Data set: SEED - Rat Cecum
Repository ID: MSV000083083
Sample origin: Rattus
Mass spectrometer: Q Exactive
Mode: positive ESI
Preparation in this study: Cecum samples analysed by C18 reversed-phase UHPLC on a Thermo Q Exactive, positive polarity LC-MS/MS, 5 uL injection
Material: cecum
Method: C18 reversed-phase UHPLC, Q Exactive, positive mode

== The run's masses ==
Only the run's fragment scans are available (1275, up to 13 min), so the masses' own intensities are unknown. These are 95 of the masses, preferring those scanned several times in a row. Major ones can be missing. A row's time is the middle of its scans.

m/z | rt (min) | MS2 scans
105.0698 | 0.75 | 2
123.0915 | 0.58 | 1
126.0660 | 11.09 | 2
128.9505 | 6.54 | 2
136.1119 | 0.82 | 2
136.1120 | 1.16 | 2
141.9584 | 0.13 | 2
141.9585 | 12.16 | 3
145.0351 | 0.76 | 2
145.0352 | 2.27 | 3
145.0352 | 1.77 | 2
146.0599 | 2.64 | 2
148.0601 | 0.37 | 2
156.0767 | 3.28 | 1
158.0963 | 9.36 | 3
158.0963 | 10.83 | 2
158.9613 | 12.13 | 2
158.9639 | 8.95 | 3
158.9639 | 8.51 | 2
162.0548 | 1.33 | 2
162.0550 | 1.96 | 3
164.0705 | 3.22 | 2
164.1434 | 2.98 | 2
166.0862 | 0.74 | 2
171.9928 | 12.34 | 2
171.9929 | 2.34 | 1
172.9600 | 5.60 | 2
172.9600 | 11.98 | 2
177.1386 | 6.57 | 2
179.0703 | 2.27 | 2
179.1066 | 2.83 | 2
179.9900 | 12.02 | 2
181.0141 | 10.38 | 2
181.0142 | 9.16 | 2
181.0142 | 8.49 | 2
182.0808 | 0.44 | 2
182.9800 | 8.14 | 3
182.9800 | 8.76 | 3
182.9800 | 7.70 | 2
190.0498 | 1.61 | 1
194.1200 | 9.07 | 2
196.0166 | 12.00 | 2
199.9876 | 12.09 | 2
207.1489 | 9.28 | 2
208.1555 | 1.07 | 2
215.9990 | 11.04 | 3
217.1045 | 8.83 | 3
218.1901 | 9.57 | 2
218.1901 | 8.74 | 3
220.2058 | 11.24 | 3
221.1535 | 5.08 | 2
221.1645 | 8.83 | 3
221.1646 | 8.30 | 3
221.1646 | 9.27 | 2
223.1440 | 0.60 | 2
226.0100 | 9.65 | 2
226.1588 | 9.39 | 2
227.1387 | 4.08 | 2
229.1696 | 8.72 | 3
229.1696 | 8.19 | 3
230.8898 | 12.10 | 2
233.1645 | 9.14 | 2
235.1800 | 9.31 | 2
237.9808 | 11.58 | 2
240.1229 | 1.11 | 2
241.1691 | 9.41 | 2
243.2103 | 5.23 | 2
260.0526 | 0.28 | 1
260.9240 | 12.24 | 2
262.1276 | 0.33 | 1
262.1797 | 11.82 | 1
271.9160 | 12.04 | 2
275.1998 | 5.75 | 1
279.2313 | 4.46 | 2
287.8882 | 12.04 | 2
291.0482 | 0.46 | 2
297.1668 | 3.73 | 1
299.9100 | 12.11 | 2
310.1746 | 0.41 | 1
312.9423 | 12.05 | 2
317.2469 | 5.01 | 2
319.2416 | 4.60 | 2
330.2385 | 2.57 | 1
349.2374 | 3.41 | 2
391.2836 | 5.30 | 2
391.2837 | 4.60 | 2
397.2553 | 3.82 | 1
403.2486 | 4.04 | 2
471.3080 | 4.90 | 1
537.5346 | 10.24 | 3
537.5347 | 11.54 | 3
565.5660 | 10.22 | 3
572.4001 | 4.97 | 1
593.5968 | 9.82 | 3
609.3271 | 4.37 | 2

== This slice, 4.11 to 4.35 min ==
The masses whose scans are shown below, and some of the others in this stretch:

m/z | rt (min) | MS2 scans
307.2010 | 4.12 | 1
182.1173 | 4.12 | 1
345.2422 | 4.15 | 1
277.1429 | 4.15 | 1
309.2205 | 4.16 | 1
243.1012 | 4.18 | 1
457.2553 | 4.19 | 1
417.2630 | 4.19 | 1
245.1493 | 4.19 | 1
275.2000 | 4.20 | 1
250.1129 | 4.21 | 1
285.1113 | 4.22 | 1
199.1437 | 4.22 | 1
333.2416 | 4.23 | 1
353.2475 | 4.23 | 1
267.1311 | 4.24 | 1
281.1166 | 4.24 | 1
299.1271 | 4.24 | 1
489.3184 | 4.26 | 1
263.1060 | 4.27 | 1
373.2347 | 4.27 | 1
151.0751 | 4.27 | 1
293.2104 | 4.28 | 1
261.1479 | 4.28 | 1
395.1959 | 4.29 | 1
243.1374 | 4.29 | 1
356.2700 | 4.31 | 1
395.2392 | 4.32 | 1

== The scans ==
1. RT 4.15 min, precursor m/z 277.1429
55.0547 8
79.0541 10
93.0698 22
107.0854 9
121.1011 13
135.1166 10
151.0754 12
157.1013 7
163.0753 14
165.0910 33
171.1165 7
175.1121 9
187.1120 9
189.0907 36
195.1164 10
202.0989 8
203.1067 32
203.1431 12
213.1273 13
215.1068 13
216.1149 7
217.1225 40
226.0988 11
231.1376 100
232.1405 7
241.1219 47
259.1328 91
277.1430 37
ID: The ion is C16H21O4+.
Chance of each structure:
- CC1=C(C)C(=O)C(CCC2(C)CCC(=O)O2)=C(C)C1=O as [M+H]+, p=0.11
- CC(=CCC1=C(C)C(=O)C(C)=C(C)C1=O)CCC(=O)O as [M+H]+, p=0.07
- Tocopheronic acid, CC1=C(C)C(=O)C(CCC(C)(O)CCC(=O)O)=C(C)C1=O as [M+H-H2O]+, p=0.06
- something else, p=0.76
Peak formulas, by exact mass:
- 277.1430 C16H21O4+ precursor
- 259.1328 C16H19O3+ (loss of H2O)
- 241.1219 C16H17O2+ (loss of 2 H2O)
- 231.1376 C15H19O2+ (loss of CH2O2)
- 226.0988 C15H14O2+•
- 217.1225 C14H17O2+ (loss of C2H4O2)
- 215.1068 C14H15O2+ (loss of C2H6O2)
- 213.1273 C15H17O+ (loss of CH2O2 + H2O)
- 203.1431 C14H19O+ (loss of C2H2O3)
- 203.1067 C13H15O2+ (loss of C3H6O2)
- 195.1164 C15H15+
- 189.0907 C12H13O2+ (loss of C4H8O2)
- 187.1120 C13H15O+ (loss of C3H6O3)
- 175.1121 C12H15O+ (loss of C4H6O3)
- 171.1165 C13H15+ (loss of C3H6O4)
- 165.0910 C10H13O2+ (loss of C6H8O2)
- 163.0753 C10H11O2+ (loss of C6H10O2)
- 157.1013 C12H13+ (loss of C4H8O4)
- 151.0754 C9H11O2+ (loss of C7H10O2)
- 135.1166 C10H15+ (loss of C6H6O4)
- 121.1011 C9H13+ (loss of C7H8O4)
- 107.0854 C8H11+ (loss of C8H10O4)
- 93.0698 C7H9+ (loss of C9H12O4)
- 79.0541 C6H7+ (loss of C10H14O4)
- 55.0547 C4H7+

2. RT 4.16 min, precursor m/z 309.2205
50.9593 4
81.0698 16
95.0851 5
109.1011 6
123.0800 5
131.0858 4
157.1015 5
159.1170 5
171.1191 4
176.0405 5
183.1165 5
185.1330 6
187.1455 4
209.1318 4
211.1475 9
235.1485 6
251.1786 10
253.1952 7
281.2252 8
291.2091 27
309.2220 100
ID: The ion is C22H29O+. Likely class: Steroids and steroid derivatives.
Chance of each structure for C22H32O3 [M+H-2H2O]+:
- CC(C(=O)O)C1CCC2C3C=CC4=CC(O)CCC4(C)C3CCC12C (in silico), p=0.13
- CC12CCC(O)C=C1CCC1C2CCC2(C)C1CCC21CCC(=O)O1, p=0.07
- CC(C=O)C1CCC2C3=CC=C4CC(O)CC(O)C4(C)C3CCC21C, p=0.07
- CC(C=O)C1CCC2C3=CC=C4CC(O)(O)CCC4(C)C3CCC21C, p=0.04
- something else, p=0.69
Peak formulas, by exact mass:
- 309.2220 C22H29O+ precursor
- 281.2252 C21H29+ (loss of CO)
- 253.1952 C19H25+ (loss of C3H4O)
- 251.1786 C19H23+ (loss of C3H6O)
- 235.1485 C18H19+ (loss of C4H10O)
- 211.1475 C16H19+ (loss of C6H10O)
- 209.1318 C16H17+ (loss of C6H12O)
- 185.1330 C14H17+ (loss of C8H12O)
- 183.1165 C14H15+ (loss of C8H14O)
- 159.1170 C12H15+ (loss of C10H14O)
- 157.1015 C12H13+ (loss of C10H16O)
- 131.0858 C10H11+ (loss of C12H18O)
- 123.0800 C8H11O+ (loss of C14H18)
- 109.1011 C8H13+
- 95.0851 C7H11+
- 81.0698 C6H9+

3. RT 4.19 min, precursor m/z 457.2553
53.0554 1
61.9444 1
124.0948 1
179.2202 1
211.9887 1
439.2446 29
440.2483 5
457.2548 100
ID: Ion formula probably C25H38NaO6+.
Peak formulas, by exact mass:
- 457.2548 C25H38NaO6+ precursor
- 439.2446 C25H36NaO5+ (loss of H2O)

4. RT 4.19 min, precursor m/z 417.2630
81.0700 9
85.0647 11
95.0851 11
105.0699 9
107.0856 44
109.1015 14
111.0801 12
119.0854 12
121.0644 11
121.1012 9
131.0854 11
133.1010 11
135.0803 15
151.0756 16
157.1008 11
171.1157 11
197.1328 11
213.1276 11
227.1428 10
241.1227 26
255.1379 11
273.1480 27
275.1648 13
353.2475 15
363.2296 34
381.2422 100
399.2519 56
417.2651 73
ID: The ion is C25H37O5+.
Peak formulas, by exact mass:
- 417.2651 C25H37O5+ precursor
- 399.2519 C25H35O4+ (loss of H2O)
- 381.2422 C25H33O3+ (loss of 2 H2O)
- 353.2475 C24H33O2+ (loss of CH2O2 + H2O)
- 275.1648 C17H23O3+ (loss of C8H14O2)
- 273.1480 C17H21O3+ (loss of C8H16O2)
- 255.1379 C17H19O2+ (loss of C8H18O3)
- 241.1227 C16H17O2+ (loss of C9H20O3)
- 227.1428 C16H19O+ (loss of C9H18O4)
- 213.1276 C15H17O+
- 197.1328 C15H17+
- 171.1157 C13H15+
- 157.1008 C12H13+
- 151.0756 C9H11O2+
- 135.0803 C9H11O+
- 133.1010 C10H13+
- 131.0854 C10H11+
- 121.1012 C9H13+
- 121.0644 C8H9O+
- 119.0854 C9H11+
- 111.0801 C7H11O+
- 109.1015 C8H13+
- 107.0856 C8H11+
- 105.0699 C8H9+
- 95.0851 C7H11+
- 85.0647 C5H9O+
- 81.0700 C6H9+

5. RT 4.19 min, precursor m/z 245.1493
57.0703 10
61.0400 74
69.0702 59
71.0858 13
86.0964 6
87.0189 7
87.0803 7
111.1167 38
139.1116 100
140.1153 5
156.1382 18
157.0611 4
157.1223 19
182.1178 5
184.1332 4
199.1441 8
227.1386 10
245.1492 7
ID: Tentatively 2-(carbamoylcarbamoyl)-2-ethyl-3-methylhexanoic acid, CCCC(C)C(CC)(C(=O)O)C(=O)NC(N)=O (C11H20N2O4, [M+H]+).
Chance of each structure for C11H20N2O4 [M+H]+:
- 2-(carbamoylcarbamoyl)-2-ethyl-3-methylhexanoic acid, CCCC(C)C(CC)(C(=O)O)C(=O)NC(N)=O, p=0.67
- something else, p=0.33
Peak formulas, by exact mass:
- 245.1492 C11H21N2O4+ precursor
- 227.1386 C11H19N2O3+ (loss of H2O)
- 199.1441 C10H19N2O2+ (loss of CH2O2)
- 184.1332 C10H18NO2+ (loss of CH3NO2)
- 182.1178 C10H16NO2+ (loss of CH5NO2)
- 157.1223 C9H17O2+ (loss of C2H4N2O2)
- 157.0611 C6H9N2O3+ (loss of C5H12O)
- 156.1382 C9H18NO+ (loss of C2H3NO3)
- 139.1116 C9H15O+ (loss of C2H6N2O3)
- 111.1167 C8H15+ (loss of C3H6N2O4)
- 87.0803 C5H11O+ (loss of C6H10N2O3)
- 87.0189 C2H3N2O2+ (loss of C9H18O2)
- 86.0964 C5H12N+ (loss of C6H9NO4)
- 71.0858 C5H11+ (loss of C6H10N2O4)
- 69.0702 C5H9+ (loss of C6H12N2O4)
- 57.0703 C4H9+ (loss of C7H12N2O4)

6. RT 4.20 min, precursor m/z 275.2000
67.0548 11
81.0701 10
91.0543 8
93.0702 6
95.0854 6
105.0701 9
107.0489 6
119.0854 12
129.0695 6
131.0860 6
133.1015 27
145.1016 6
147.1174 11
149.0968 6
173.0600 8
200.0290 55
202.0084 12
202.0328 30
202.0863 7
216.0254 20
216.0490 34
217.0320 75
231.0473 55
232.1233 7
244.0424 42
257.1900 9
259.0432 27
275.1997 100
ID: The ion is C18H27O2+. Some main peaks are unassigned, so the spectrum may be mixed.

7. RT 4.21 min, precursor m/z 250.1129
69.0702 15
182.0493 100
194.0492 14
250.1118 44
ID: Tentatively N-(3-methylbut-2-enyl)-2-methylsulfanyl-7H-purin-6-amine, CSc1nc(NCC=C(C)C)c2[nH]cnc2n1 (C11H15N5S, [M+H]+).
Chance of each structure for C11H15N5S [M+H]+:
- N-(3-methylbut-2-enyl)-2-methylsulfanyl-7H-purin-6-amine, CSc1nc(NCC=C(C)C)c2[nH]cnc2n1, p=0.62
- something else, p=0.38
Peak formulas, by exact mass:
- 250.1118 C11H16N5S+ precursor
- 194.0492 C7H8N5S+ (loss of C4H8)
- 182.0493 C6H8N5S+ (loss of C5H8)
- 69.0702 C5H9+ (loss of C6H7N5S)

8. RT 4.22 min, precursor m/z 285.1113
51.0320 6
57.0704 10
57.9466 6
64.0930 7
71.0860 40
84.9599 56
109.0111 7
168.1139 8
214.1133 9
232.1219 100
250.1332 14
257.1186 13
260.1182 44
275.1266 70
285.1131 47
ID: Likely calcium adduct ion: CaC11H21N2O4+.

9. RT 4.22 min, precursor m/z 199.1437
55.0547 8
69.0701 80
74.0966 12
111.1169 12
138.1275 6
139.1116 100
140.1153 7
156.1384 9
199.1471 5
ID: C10H19N2O2+; most likely C10H18N2O2 as [M+H]+. No structure assigned.
Chance of each structure for C10H18N2O2 [M+H]+:
- N-carbamoyl-2-ethylideneheptanamide, CC=C(CCCCC)C(=O)NC(N)=O, p=0.09
- 2-amino-5-hexyl-5-methyl-1,3-oxazol-4-one, CCCCCCC1(C)OC(N)=NC1=O, p=0.09
- something else, p=0.82
Peak formulas, by exact mass:
- 156.1384 C9H18NO+ (loss of HNCO)
- 139.1116 C9H15O+ (loss of CH4N2O)
- 138.1275 C9H16N+ (loss of CH3NO2)
- 111.1169 C8H15+ (loss of C2H4N2O2)
- 74.0966 C4H12N+ (loss of C6H7NO2)
- 69.0701 C5H9+ (loss of C5H10N2O2)
- 55.0547 C4H7+ (loss of C6H12N2O2)

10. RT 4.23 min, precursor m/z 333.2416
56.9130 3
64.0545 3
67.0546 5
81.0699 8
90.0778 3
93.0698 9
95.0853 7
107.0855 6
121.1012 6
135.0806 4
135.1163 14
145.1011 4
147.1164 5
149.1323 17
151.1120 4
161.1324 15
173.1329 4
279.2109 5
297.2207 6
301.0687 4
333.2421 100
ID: C21H33O3+; most likely C21H32O3 as [M+H]+. No structure assigned.
Chance of each structure for C21H32O3 [M+H]+:
- oxymetholone, CC12CC(=CO)C(=O)CC1CCC1C2CCC2(C)C1CCC2(C)O, p=0.12
- Alfaxalone, CC(=O)C1CCC2C3CCC4CC(O)CCC4(C)C3C(=O)CC12C, p=0.04
- CC(=O)C1=CCC2C3CCC4CC(O)C(O)CC4(C)C3CCC12C, p=0.03
- CC12CCC3C(CCC4CC(O)CCC43C)C1CC=C2C(=O)CO (in silico), p=0.03
- something else, p=0.78
Peak formulas, by exact mass:
- 333.2421 C21H33O3+ precursor
- 297.2207 C21H29O+ (loss of 2 H2O)
- 279.2109 C21H27+ (loss of 3 H2O)
- 173.1329 C13H17+ (loss of C8H16O3)
- 161.1324 C12H17+ (loss of C9H16O3)
- 151.1120 C10H15O+ (loss of C11H18O2)
- 149.1323 C11H17+ (loss of C10H16O3)
- 147.1164 C11H15+ (loss of C10H18O3)
- 145.1011 C11H13+ (loss of C10H20O3)
- 135.1163 C10H15+ (loss of C11H18O3)
- 135.0806 C9H11O+ (loss of C12H22O2)
- 121.1012 C9H13+
- 107.0855 C8H11+
- 95.0853 C7H11+
- 93.0698 C7H9+
- 81.0699 C6H9+
- 67.0546 C5H7+

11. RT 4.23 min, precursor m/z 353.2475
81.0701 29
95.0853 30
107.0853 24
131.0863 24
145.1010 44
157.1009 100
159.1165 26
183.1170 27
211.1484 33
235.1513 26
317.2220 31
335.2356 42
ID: The ion is C24H33O2+.
Peak formulas, by exact mass:
- 335.2356 C24H31O+ (loss of H2O)
- 211.1484 C16H19+ (loss of C8H14O2)
- 183.1170 C14H15+ (loss of C10H18O2)
- 159.1165 C12H15+ (loss of C12H18O2)
- 157.1009 C12H13+ (loss of C12H20O2)
- 145.1010 C11H13+
- 131.0863 C10H11+
- 107.0853 C8H11+
- 95.0853 C7H11+
- 81.0701 C6H9+

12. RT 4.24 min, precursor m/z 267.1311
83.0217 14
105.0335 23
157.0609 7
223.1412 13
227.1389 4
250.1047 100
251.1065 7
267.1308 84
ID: Appears at about the same time as scan 5, and the two masses fit one molecule, C11H20N2O4, as [M+H]+ there and [M+Na]+ here. The ion is then C11H20N2NaO4+.
Chance of each structure for C11H20N2O4 [M+Na]+:
- 2-(carbamoylcarbamoyl)-2-ethyl-3-methylhexanoic acid, CCCC(C)C(CC)(C(=O)O)C(=O)NC(N)=O, p=0.17
- something else, p=0.83
Peak formulas, by exact mass:
- 267.1308 C11H20N2NaO4+ precursor
- 250.1047 C11H17NNaO4+ (loss of NH3)
- 227.1389 C11H19N2O3+ (loss of HNaO)
- 223.1412 C10H20N2NaO2+ (loss of CO2)
- 157.0609 C6H9N2O3+ (loss of C5H11NaO)
- 105.0335 C7H5O+

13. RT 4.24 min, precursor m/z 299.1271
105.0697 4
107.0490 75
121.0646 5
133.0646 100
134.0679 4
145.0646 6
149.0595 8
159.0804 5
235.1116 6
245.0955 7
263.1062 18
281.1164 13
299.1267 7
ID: Enterolactone, C18H18O4, [M+H]+, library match (level 2). SMILES O=C1OCC(Cc2cccc(O)c2)C1Cc1cccc(O)c1 Isomers are not excluded.
Peak formulas, by exact mass:
- 299.1267 C18H19O4+ precursor
- 281.1164 C18H17O3+ (loss of H2O)
- 263.1062 C18H15O2+ (loss of 2 H2O)
- 245.0955 C18H13O+ (loss of 3 H2O)
- 235.1116 C17H15O+ (loss of CH2O2 + H2O)
- 159.0804 C11H11O+ (loss of C7H8O3)
- 149.0595 C9H9O2+ (loss of C9H10O2)
- 145.0646 C10H9O+ (loss of C8H10O3)
- 133.0646 C9H9O+ (loss of C9H10O3)
- 121.0646 C8H9O+ (loss of C10H10O3)
- 107.0490 C7H7O+ (*Cc1cccc(O)c1)
- 105.0697 C8H9+ (loss of C10H10O4)

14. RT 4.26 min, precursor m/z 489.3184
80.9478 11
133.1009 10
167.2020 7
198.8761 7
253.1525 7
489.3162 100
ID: Ion formula probably C27H46NaO6+. A better scan would help confirm this.

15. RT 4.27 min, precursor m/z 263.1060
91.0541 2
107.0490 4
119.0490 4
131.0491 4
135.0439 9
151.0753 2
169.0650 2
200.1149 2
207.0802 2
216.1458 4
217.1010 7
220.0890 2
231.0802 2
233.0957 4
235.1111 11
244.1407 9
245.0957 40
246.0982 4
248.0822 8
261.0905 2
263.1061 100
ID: Elutes with scan 13, and together they fit one molecule, C18H18O4, as [M+H]+ there and [M+H-2H2O]+ here. So this ion is probably C18H15O2+.
Peak formulas, by exact mass:
- 263.1061 C18H15O2+ precursor
- 248.0822 C17H12O2+•
- 245.0957 C18H13O+ (loss of H2O)
- 235.1111 C17H15O+ (loss of CO)
- 233.0957 C17H13O+ (loss of CH2O)
- 231.0802 C17H11O+ (loss of CH4O)
- 217.1010 C17H13+ (loss of CH2O2)
- 207.0802 C15H11O+ (loss of C3H4O)
- 169.0650 C12H9O+ (loss of C6H6O)
- 135.0439 C8H7O2+ (loss of C10H8)
- 131.0491 C9H7O+ (loss of C9H8O)
- 119.0490 C8H7O+ (loss of C10H8O)
- 107.0490 C7H7O+ (loss of C11H8O)
- 91.0541 C7H7+ (loss of C11H8O2)

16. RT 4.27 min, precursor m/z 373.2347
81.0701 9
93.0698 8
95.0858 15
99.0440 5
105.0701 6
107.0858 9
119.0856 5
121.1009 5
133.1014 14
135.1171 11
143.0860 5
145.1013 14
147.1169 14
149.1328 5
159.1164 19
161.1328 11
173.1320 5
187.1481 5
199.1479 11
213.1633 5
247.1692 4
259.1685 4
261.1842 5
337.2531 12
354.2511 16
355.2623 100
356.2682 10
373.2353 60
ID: Ion formula probably C21H34NaO4+.

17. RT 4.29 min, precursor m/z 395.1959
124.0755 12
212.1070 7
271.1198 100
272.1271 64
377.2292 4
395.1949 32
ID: Ion formula probably C23H27N2O4+.
Peak formulas, by exact mass:
- 395.1949 C23H27N2O4+ precursor
- 272.1271 C16H18NO3+ (loss of C7H9NO)
- 271.1198 C16H17NO3+•
- 212.1070 C14H14NO+ (loss of C9H13NO3)
- 124.0755 C7H10NO+

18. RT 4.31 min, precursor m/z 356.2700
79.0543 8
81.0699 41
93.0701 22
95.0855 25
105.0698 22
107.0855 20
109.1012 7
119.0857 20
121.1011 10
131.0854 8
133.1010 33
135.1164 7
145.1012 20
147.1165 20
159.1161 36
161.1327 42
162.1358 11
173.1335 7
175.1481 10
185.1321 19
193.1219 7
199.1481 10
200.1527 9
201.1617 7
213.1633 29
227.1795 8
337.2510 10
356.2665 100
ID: Fragments with one fitting formula: 161.1327 C12H17+, 159.1161 C12H15+, 147.1165 C11H15+, 145.1012 C11H13+, 135.1164 C10H15+, 133.1010 C10H13+, 131.0854 C10H11+, 121.1011 C9H13+, 119.0857 C9H11+, 109.1012 C8H13+, 107.0855 C8H11+, 105.0698 C8H9+, 95.0855 C7H11+, 93.0701 C7H9+, 81.0699 C6H9+, 79.0543 C6H7+.

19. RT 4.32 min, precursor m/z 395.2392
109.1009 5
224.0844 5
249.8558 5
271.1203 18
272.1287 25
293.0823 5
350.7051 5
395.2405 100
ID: Ion formula probably C20H36NaO6+. A better scan would help confirm this.

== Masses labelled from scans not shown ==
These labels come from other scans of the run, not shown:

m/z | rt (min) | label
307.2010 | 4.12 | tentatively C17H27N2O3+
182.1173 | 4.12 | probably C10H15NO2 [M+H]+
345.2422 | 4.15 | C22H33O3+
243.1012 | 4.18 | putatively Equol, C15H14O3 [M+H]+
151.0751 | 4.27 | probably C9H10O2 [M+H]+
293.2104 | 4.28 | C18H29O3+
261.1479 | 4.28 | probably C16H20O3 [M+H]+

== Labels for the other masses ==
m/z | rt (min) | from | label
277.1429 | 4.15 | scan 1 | C16H21O4+
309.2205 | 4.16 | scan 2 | C22H29O+
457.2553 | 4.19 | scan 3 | tentatively C25H38NaO6+
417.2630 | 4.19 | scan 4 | C25H37O5+
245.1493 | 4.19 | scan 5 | tentatively 2-(carbamoylcarbamoyl)-2-ethyl-3-methylhexanoic acid, C11H20N2O4 [M+H]+
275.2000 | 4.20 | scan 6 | probably C18H27O2+ (the spectrum may be mixed)
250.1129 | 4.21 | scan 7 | tentatively N-(3-methylbut-2-enyl)-2-methylsulfanyl-7H-purin-6-amine, C11H15N5S [M+H]+
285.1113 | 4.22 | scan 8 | probably a calcium adduct ion
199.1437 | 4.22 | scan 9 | probably C10H18N2O2 [M+H]+
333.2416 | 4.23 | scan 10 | probably C21H32O3 [M+H]+
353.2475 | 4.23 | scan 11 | C24H33O2+
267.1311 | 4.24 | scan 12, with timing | probably [M+Na]+ of the molecule that gives 245.1493 (C11H20N2O4)
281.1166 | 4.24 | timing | probably [M+H-H2O]+ of the molecule that gives 299.1271 (putatively Enterolactone)
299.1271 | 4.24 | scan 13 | putatively Enterolactone, C18H18O4 [M+H]+
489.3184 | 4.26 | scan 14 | tentatively C27H46NaO6+
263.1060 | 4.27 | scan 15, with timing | probably [M+H-2H2O]+ of the molecule that gives 299.1271 (putatively Enterolactone)
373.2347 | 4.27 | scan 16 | tentatively C21H34NaO4+
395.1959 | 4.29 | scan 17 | tentatively C23H27N2O4+
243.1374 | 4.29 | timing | probably [M+H-H2O]+ of the molecule that gives 261.1479 (C16H20O3)
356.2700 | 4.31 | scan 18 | unknown
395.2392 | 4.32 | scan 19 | tentatively C20H36NaO6+

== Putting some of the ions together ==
- At 4.19 min, 2 masses probably come from one molecule, tentatively 2-(carbamoylcarbamoyl)-2-ethyl-3-methylhexanoic acid (C11H20N2O4): 245.1493 [M+H]+ and 267.1311 [M+Na]+.
- At 4.24 min, 3 masses probably come from one molecule, putatively Enterolactone (C18H18O4): 299.1271 [M+H]+, 281.1166 [M+H-H2O]+ and 263.1060 [M+H-2H2O]+.
- At 4.28 min, 2 masses probably come from one molecule, C16H20O3: 261.1479 [M+H]+ and 243.1374 [M+H-H2O]+.